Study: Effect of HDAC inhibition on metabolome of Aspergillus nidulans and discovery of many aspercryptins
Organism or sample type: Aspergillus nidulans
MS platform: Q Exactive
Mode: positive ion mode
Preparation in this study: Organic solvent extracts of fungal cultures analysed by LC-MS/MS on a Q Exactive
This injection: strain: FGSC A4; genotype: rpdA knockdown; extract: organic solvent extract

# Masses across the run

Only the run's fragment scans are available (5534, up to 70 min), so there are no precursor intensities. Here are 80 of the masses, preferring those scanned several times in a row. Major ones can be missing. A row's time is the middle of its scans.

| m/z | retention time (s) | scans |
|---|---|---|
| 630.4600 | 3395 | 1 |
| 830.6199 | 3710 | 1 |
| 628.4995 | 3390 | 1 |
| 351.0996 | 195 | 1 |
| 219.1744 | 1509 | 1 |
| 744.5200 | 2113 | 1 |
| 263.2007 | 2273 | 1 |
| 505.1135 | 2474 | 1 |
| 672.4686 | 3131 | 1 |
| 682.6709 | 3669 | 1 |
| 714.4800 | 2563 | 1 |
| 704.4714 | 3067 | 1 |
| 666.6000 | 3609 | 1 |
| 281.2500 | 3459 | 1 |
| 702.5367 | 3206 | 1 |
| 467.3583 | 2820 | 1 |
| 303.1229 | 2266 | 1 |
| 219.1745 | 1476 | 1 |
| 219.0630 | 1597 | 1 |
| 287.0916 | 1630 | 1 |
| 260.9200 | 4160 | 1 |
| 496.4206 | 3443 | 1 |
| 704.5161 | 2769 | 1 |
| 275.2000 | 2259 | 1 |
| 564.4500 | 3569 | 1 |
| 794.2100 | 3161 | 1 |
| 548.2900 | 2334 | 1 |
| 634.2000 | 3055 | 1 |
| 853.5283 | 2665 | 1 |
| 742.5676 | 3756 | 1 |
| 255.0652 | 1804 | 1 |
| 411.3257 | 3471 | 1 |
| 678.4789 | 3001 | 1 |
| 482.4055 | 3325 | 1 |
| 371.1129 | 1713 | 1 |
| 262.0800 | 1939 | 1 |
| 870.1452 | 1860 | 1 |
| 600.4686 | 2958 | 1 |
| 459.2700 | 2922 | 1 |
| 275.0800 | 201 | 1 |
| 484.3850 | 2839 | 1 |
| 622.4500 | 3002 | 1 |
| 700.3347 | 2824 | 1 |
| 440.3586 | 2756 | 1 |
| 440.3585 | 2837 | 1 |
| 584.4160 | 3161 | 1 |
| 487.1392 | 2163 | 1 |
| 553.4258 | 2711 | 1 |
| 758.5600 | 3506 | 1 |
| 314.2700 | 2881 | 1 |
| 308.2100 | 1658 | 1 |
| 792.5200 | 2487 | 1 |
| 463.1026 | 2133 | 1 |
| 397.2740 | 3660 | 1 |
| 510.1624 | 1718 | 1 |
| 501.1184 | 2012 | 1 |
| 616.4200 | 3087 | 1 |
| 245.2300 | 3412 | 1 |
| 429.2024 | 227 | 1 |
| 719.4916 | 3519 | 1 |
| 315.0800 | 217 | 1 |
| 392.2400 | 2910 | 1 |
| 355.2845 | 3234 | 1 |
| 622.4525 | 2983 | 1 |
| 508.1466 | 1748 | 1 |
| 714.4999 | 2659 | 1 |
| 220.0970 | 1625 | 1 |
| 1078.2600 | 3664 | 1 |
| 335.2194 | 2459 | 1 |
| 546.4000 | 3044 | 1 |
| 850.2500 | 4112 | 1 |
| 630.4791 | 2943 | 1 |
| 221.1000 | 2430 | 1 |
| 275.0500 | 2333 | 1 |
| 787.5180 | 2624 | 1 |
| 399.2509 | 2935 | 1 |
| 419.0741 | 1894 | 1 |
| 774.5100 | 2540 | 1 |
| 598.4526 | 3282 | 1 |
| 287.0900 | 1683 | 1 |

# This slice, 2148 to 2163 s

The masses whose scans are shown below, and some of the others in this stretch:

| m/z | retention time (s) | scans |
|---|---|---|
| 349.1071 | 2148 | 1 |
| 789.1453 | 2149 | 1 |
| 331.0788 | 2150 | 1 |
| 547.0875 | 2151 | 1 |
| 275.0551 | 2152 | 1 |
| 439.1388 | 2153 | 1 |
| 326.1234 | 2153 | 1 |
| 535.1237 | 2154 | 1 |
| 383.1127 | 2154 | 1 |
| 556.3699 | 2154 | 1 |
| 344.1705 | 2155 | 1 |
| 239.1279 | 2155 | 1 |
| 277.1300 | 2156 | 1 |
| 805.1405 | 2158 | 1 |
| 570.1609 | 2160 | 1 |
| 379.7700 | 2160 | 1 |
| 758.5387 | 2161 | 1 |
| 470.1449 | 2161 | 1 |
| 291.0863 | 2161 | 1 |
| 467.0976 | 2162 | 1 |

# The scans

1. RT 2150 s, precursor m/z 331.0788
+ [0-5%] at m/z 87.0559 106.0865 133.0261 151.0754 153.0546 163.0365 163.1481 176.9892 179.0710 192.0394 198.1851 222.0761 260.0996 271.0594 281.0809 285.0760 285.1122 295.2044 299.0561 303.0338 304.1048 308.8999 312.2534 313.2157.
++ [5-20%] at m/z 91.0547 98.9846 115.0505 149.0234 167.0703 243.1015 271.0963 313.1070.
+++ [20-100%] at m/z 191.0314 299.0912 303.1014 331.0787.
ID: Ion C15H16NaO7+, likely [M+Na]+ of C15H16O7; structure open.

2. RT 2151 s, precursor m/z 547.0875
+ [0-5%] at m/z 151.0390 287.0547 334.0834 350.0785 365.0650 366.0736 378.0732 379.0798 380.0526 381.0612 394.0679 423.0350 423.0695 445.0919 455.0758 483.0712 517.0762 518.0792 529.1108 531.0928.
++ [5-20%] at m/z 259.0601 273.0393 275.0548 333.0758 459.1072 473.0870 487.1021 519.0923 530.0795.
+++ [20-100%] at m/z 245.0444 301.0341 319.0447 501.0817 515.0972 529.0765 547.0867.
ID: The ion is C28H19O12+.
Peak assignments:
  547.0867: C28H19O12+ precursor
  529.0765: C28H17O11+ (H2O lost)
  519.0923: C27H19O11+ (CO lost)
  501.0817: C27H17O10+ (CH2O2 lost)
  473.0870: C26H17O9+ (C2H2O3 lost)
  459.1072: C26H19O8+ (C2O4 lost)
  333.0758: C20H13O5+
  319.0447: C15H11O8+
  301.0341: C15H9O7+
  287.0547: C15H11O6+
  275.0548: C14H11O6+
  273.0393: C14H9O6+
  259.0601: C14H11O5+
  245.0444: C13H9O5+

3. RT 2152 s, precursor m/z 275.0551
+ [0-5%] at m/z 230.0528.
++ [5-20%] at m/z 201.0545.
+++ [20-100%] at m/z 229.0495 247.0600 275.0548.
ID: The ion is C14H11O6+.
Peak assignments:
  275.0548: C14H11O6+ precursor
  247.0600: C13H11O5+ (CO lost)
  229.0495: C13H9O4+ (CH2O2 lost)
  201.0545: C12H9O3+ (C2H2O3 lost)

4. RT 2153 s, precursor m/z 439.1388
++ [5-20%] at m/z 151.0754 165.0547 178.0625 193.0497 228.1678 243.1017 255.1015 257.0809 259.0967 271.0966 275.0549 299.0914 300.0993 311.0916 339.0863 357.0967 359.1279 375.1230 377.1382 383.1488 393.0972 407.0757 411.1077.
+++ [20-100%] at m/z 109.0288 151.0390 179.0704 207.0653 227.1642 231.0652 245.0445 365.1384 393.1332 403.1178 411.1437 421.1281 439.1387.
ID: The ion is C24H23O8+.
Peak assignments:
  439.1387: C24H23O8+ precursor
  421.1281: C24H21O7+ (H2O lost)
  411.1437: C23H23O7+ (CO lost)
  411.1077: C22H19O8+ (C2H4 lost)
  403.1178: C24H19O6+ (2 H2O lost)
  393.1332: C23H21O6+ (CH2O2 lost)
  393.0972: C22H17O7+ (C2H6O lost)
  383.1488: C22H23O6+ (C2O2 lost)
  377.1382: C23H21O5+ (CH2O3 lost)
  375.1230: C23H19O5+ (CH2O2 + H2O lost)
  365.1384: C22H21O5+ (C2H2O3 lost)
  359.1279: C23H19O4+ (CH4O4 lost)
  357.0967: C19H17O7+ (C5H6O lost)
  339.0863: C19H15O6+
  311.0916: C18H15O5+
  300.0993: C17H16O5+•
  299.0914: C17H15O5+
  275.0549: C14H11O6+
  271.0966: C16H15O4+
  259.0967: C15H15O4+
  257.0809: C15H13O4+
  255.1015: C16H15O3+
  245.0445: C13H9O5+
  243.1017: C15H15O3+
  231.0652: C13H11O4+
  207.0653: C11H11O4+
  193.0497: C10H9O4+
  179.0704: C10H11O3+
  165.0547: C9H9O3+
  151.0754: C9H11O2+
  151.0390: C8H7O3+
  109.0288: C6H5O2+

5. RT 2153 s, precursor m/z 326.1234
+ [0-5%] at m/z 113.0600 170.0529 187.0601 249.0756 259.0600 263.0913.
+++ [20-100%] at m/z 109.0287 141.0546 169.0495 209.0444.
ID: Comes out with scan 1, and together they fit one molecule, C15H16O7, as [M+Na]+ there and [M+NH4]+ here. So this ion is probably C15H20NO7+.
Peak assignments:
  209.0444: C10H9O5+
  187.0601: C8H11O5+
  169.0495: C8H9O4+
  141.0546: C7H9O3+
  109.0287: C6H5O2+

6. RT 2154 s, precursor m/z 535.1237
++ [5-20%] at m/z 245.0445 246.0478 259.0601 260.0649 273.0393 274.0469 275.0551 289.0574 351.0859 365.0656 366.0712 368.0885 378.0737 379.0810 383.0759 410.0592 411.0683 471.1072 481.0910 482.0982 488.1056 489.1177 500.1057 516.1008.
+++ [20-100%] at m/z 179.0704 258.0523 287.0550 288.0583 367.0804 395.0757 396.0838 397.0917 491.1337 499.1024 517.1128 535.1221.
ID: Ion C28H23O11+, likely [M+H]+ of C28H22O11; structure open.
Peak assignments:
  535.1221: C28H23O11+ precursor
  517.1128: C28H21O10+ (H2O lost)
  499.1024: C28H19O9+ (2 H2O lost)
  491.1337: C27H23O9+ (CO2 lost)
  489.1177: C27H21O9+ (CH2O2 lost)
  471.1072: C27H19O8+ (CH2O2 + H2O lost)
  397.0917: C21H17O8+
  396.0838: C21H16O8+•
  395.0757: C21H15O8+
  383.0759: C20H15O8+
  379.0810: C21H15O7+
  365.0656: C20H13O7+
  351.0859: C20H15O6+
  287.0550: C15H11O6+
  275.0551: C14H11O6+
  273.0393: C14H9O6+
  259.0601: C14H11O5+
  258.0523: C14H10O5+•
  245.0445: C13H9O5+
  179.0704: C10H11O3+

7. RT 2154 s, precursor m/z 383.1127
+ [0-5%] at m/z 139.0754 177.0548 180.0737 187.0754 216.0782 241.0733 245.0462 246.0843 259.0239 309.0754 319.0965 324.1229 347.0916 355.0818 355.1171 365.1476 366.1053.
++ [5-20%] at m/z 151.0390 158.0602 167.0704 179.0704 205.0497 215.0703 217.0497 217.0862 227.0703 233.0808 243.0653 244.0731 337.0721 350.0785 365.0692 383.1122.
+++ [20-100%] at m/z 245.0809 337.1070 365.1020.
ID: The ion is C21H19O7+.
Peak assignments:
  383.1122: C21H19O7+ precursor
  365.1020: C21H17O6+ (H2O lost)
  355.1171: C20H19O6+ (CO lost)
  355.0818: C19H15O7+ (C2H4 lost)
  347.0916: C21H15O5+ (2 H2O lost)
  337.1070: C20H17O5+ (CH2O2 lost)
  337.0721: C19H13O6+ (C2H6O lost)
  259.0239: C13H7O6+
  245.0809: C14H13O4+
  243.0653: C14H11O4+
  233.0808: C13H13O4+
  227.0703: C14H11O3+
  217.0862: C13H13O3+
  217.0497: C12H9O4+
  215.0703: C13H11O3+
  205.0497: C11H9O4+
  179.0704: C10H11O3+
  167.0704: C9H11O3+
  151.0390: C8H7O3+

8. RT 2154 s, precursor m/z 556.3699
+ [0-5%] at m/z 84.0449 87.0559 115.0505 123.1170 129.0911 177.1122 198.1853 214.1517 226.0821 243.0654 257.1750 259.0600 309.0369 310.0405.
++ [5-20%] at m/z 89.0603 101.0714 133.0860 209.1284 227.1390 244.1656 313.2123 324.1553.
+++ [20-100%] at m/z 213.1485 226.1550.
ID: Ion C27H50N5O7+, likely [M+H]+ of C27H49N5O7; structure open. Class: Carboxylic acids and derivatives.
Candidates for C27H49N5O7 [M+H]+, with the chance of each:
  CCCCCCCCCC(O)CC(=O)NC(CC(N)=O)C(=O)NC(CCC(N)=O)C(=O)NC(C=O)CC(C)C: 44%
  CCCCCCCCCCC(O)C(=O)NC(CC(N)=O)C(=O)NC(CCC(N)=O)C(=O)NC(C=O)CC(C)C: 8%
  CC(C)CC(C=O)NC(=O)C(CCC(N)=O)NC(=O)C(CC(N)=O)NC(=O)CCCCCCCCCCCO: 6%
  none of these: 42%
Peak assignments:
  324.1553: C15H22N3O5+
  313.2123: C16H29N2O4+
  244.1656: C11H22N3O3+
  227.1390: C11H19N2O3+
  226.1550: C11H20N3O2+
  213.1485: C12H21O3+
  209.1284: C11H17N2O2+
  115.0505: C4H7N2O2+
  101.0714: C4H9N2O+

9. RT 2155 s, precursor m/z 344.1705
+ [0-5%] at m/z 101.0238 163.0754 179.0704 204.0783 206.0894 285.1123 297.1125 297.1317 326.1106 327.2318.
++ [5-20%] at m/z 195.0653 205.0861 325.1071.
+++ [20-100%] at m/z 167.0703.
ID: Best ion formula, uncertain: C16H26NO7+.
Peak assignments:
  195.0653: C10H11O4+
  179.0704: C10H11O3+
  167.0703: C9H11O3+
  163.0754: C10H11O2+

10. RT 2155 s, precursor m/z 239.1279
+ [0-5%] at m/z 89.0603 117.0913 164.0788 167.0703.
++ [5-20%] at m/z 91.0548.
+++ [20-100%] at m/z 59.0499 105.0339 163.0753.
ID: Ion C13H19O4+, likely [M+H]+ of C13H18O4; structure open. Class: Benzene and substituted derivatives.
Peak assignments:
  163.0753: C10H11O2+ (C3H8O2 lost)
  105.0339: C7H5O+
  91.0548: C7H7+
  59.0499: C3H7O+

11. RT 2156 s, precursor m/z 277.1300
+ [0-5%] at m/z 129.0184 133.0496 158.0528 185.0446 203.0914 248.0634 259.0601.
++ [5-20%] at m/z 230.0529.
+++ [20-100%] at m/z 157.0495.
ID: Tentatively Triethyl citrate, CCOC(=O)CC(O)(CC(=O)OCC)C(=O)OCC or a related isomer (C12H20O7, [M+H]+).
Candidates for C12H20O7 [M+H]+, with the chance of each:
  Triethyl citrate, CCOC(=O)CC(O)(CC(=O)OCC)C(=O)OCC: 42%
  none of these: 58%
Peak assignments:
  157.0495: C7H9O4+

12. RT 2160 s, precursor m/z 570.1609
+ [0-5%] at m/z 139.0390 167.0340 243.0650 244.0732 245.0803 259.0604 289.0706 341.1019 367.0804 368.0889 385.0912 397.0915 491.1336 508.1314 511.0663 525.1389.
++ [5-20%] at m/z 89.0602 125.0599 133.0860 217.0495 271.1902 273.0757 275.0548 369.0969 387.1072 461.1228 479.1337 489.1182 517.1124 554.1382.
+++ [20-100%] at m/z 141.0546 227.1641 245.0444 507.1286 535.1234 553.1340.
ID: Ion C28H28NO12+, likely [M+NH4]+ of C28H24O12; structure open.
Peak assignments:
  553.1340: C28H25O12+ (NH3 lost)
  535.1234: C28H23O11+ (H2O + NH3 lost)
  517.1124: C28H21O10+ (2 H2O + NH3 lost)
  507.1286: C27H23O10+ (CH5NO2 lost)
  489.1182: C27H21O9+
  479.1337: C26H23O9+ (C2H5NO3 lost)
  461.1228: C26H21O8+
  387.1072: C20H19O8+
  369.0969: C20H17O7+
  341.1019: C19H17O6+
  275.0548: C14H11O6+
  273.0757: C15H13O5+
  245.0444: C13H9O5+
  217.0495: C12H9O4+
  141.0546: C7H9O3+
  133.0860: C6H13O3+
  125.0599: C7H9O2+
  89.0602: C4H9O2+

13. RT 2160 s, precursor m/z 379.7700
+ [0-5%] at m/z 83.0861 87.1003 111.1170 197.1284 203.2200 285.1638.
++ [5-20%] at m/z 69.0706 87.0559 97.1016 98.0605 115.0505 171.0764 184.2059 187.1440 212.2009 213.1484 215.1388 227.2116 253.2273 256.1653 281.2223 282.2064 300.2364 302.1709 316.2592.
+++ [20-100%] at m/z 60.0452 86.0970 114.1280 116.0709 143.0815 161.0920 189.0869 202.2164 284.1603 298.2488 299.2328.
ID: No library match. No formula scored well. By mass alone: 171.0764 C7H11N2O3+, 161.0920 C6H13N2O3+, 143.0815 C6H11N2O2+, 116.0709 C5H10NO2+, 115.0505 C4H7N2O2+, 114.1280 C7H16N+, 98.0605 C5H8NO+, 97.1016 C7H13+, 87.0559 C3H7N2O+, 86.0970 C5H12N+, 69.0706 C5H9+, 60.0452 C2H6NO+.

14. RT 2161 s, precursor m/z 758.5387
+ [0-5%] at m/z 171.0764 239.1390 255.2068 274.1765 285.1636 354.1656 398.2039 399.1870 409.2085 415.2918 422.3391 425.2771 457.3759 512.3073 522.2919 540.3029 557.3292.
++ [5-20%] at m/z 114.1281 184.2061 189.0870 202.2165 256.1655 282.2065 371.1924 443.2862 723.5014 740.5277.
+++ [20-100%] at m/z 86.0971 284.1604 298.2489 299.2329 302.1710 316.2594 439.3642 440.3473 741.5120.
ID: Tentatively Aspercryptin A1, CCCCCCCCCCC(CO)NC(=O)C(CC(N)=O)NC(=O)C(CCCCCC)NC(=O)C(NC(=O)C(NC(=O)C(N)CO)C(C)O)C(C)CC or a related isomer (C37H71N7O9, [M+H]+). Class: Carboxylic acids and derivatives.
Candidates for C37H71N7O9 [M+H]+, with the chance of each:
  Aspercryptin A1, CCCCCCCCCCC(CO)NC(=O)C(CC(N)=O)NC(=O)C(CCCCCC)NC(=O)C(NC(=O)C(NC(=O)C(N)CO)C(C)O)C(C)CC: 41%
  none of these: 59%
Peak assignments:
  741.5120: C37H69N6O9+ (NH3 lost)
  740.5277: C37H70N7O8+ (H2O lost)
  723.5014: C37H67N6O8+ (H2O + NH3 lost)
  522.2919: C20H40N7O9+
  440.3473: C19H46N5O6+
  409.2085: C19H29N4O6+
  316.2594: C16H34N3O3+
  299.2329: C16H31N2O3+
  298.2489: C16H32N3O2+
  284.1604: C13H22N3O4+
  282.2065: C16H28NO3+
  274.1765: C12H24N3O4+
  256.1655: C12H22N3O3+
  239.1390: C12H19N2O3+
  202.2165: C12H28NO+
  189.0870: C7H13N2O4+
  184.2061: C12H26N+
  171.0764: C7H11N2O3+
  114.1281: C7H16N+
  86.0971: C5H12N+

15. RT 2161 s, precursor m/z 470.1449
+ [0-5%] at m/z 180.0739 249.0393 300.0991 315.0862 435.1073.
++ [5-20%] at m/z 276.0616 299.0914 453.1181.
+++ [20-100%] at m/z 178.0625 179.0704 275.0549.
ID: Ion C24H24NO9+, likely [M+NH4]+ of C24H20O9; structure open.
Peak assignments:
  453.1181: C24H21O9+ (NH3 lost)
  299.0914: C17H15O5+
  275.0549: C14H11O6+
  179.0704: C10H11O3+
  178.0625: C10H10O3+•

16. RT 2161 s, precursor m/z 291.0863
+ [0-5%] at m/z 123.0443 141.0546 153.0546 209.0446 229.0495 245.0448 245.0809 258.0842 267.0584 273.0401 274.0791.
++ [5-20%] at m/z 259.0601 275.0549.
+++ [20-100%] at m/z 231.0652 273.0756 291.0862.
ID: Ion C15H15O6+, likely [M+H]+ of C15H14O6; structure open.
Peak assignments:
  291.0862: C15H15O6+ precursor
  275.0549: C14H11O6+ (CH4 lost)
  273.0756: C15H13O5+ (H2O lost)
  259.0601: C14H11O5+ (CH4O lost)
  231.0652: C13H11O4+ (C2H4O2 lost)

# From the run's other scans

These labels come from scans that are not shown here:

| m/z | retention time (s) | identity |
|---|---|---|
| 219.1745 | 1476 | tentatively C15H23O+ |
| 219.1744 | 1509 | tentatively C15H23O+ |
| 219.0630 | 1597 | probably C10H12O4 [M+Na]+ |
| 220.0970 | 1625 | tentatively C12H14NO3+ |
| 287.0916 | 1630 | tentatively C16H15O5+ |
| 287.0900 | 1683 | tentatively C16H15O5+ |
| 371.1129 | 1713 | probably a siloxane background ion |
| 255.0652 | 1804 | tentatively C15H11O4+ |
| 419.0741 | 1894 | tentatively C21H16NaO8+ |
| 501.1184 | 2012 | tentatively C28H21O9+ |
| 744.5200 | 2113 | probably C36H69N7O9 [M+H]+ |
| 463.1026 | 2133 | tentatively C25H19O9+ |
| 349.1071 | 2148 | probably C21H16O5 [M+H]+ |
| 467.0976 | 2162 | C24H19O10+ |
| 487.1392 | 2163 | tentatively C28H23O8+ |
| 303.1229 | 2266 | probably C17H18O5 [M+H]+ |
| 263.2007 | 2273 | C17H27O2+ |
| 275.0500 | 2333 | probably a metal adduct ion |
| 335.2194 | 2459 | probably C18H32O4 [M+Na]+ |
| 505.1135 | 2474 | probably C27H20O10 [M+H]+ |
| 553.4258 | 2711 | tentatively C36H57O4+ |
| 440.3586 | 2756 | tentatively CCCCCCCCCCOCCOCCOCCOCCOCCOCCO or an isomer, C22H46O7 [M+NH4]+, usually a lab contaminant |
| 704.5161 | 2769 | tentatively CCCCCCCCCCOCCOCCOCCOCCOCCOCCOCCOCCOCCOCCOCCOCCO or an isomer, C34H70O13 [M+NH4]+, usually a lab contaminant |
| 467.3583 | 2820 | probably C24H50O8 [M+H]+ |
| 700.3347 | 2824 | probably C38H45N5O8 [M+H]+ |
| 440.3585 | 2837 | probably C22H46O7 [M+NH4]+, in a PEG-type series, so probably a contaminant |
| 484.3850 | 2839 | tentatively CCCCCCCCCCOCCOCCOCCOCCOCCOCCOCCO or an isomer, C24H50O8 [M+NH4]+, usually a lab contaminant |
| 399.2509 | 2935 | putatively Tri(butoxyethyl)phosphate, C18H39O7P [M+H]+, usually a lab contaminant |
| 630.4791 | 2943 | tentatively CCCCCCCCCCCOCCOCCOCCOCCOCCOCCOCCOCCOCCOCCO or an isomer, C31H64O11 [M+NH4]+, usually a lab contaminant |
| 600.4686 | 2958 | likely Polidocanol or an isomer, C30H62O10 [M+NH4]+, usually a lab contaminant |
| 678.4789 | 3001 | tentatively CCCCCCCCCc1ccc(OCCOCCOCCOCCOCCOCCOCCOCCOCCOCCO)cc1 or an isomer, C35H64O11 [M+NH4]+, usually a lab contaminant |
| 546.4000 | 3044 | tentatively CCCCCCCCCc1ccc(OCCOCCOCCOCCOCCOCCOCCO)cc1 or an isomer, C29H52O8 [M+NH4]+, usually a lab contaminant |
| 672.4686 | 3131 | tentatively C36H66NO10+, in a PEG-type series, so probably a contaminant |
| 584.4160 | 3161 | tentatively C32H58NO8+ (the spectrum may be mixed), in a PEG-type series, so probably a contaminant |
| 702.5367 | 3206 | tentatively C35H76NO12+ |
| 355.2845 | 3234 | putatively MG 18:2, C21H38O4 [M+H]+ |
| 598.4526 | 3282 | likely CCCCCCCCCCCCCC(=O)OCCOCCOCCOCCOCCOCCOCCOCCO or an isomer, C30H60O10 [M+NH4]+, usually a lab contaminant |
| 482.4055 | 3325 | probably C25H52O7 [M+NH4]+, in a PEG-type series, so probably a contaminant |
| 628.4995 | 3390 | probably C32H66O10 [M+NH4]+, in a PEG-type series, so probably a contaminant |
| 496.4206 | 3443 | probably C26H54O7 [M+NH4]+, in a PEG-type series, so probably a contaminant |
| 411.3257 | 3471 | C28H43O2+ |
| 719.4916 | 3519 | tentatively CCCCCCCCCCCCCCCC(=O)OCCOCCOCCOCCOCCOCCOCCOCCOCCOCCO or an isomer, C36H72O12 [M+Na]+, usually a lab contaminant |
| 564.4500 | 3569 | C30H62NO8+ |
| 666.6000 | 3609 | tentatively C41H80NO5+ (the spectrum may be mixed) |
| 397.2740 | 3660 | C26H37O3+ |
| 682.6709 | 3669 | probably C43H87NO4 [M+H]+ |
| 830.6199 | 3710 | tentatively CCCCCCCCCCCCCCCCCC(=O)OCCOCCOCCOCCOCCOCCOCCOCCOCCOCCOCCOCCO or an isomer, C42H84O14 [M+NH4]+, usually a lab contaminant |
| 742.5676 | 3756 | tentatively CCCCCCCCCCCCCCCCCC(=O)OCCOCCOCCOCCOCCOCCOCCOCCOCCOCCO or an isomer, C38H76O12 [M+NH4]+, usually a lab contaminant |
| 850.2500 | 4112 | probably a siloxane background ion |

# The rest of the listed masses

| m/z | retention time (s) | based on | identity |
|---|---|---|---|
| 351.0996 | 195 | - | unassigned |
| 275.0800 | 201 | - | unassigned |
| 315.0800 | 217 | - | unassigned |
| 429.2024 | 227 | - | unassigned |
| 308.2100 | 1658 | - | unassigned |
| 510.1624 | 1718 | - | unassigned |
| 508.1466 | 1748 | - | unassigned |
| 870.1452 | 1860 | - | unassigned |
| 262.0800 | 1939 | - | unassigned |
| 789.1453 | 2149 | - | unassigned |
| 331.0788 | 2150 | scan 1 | probably C15H16O7 [M+Na]+ |
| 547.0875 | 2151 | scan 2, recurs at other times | C28H19O12+ (perhaps background, or a peak's tail) |
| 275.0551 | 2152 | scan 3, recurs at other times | C14H11O6+ (perhaps background, or a peak's tail) |
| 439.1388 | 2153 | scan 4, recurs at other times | C24H23O8+ (perhaps background, or a peak's tail) |
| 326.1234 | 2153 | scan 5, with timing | probably [M+NH4]+ of the molecule that gives 331.0788 (C15H16O7) |
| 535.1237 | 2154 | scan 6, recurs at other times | probably C28H22O11 [M+H]+ (perhaps background, or a peak's tail) |
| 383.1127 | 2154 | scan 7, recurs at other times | C21H19O7+ (perhaps background, or a peak's tail) |
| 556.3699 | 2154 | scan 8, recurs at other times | probably C27H49N5O7 [M+H]+ (perhaps background, or a peak's tail) |
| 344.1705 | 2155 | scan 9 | tentatively C16H26NO7+ |
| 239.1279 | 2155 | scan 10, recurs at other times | probably C13H18O4 [M+H]+ (perhaps background, or a peak's tail) |
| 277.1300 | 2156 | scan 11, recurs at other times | tentatively Triethyl citrate or an isomer, C12H20O7 [M+H]+, usually a lab contaminant (perhaps background, or a peak's tail) |
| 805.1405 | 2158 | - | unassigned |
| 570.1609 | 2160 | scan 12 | probably C28H24O12 [M+NH4]+ |
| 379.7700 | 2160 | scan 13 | unassigned |
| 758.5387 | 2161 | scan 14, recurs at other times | tentatively Aspercryptin A1 or an isomer, C37H71N7O9 [M+H]+ (perhaps background, or a peak's tail) |
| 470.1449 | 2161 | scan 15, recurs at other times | probably C24H20O9 [M+NH4]+ (perhaps background, or a peak's tail) |
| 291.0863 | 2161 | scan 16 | probably C15H14O6 [M+H]+ |
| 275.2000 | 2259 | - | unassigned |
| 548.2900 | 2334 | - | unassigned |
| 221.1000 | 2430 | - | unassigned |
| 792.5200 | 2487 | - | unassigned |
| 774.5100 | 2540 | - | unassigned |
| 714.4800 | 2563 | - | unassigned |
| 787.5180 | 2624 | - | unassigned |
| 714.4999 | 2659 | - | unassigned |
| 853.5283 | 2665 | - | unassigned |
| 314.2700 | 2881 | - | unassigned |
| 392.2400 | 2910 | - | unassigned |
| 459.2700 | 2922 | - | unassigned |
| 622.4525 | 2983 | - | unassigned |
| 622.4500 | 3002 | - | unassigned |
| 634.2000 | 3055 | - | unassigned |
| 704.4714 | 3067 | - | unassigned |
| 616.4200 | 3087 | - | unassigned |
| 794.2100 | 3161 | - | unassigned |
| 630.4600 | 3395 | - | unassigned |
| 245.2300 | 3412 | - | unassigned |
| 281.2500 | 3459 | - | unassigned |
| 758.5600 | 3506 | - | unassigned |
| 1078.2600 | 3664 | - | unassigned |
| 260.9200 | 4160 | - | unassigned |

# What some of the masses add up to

- At 2150 s, 2 masses probably come from one molecule, C15H16O7: 331.0788 [M+Na]+ and 326.1234 [M+NH4]+.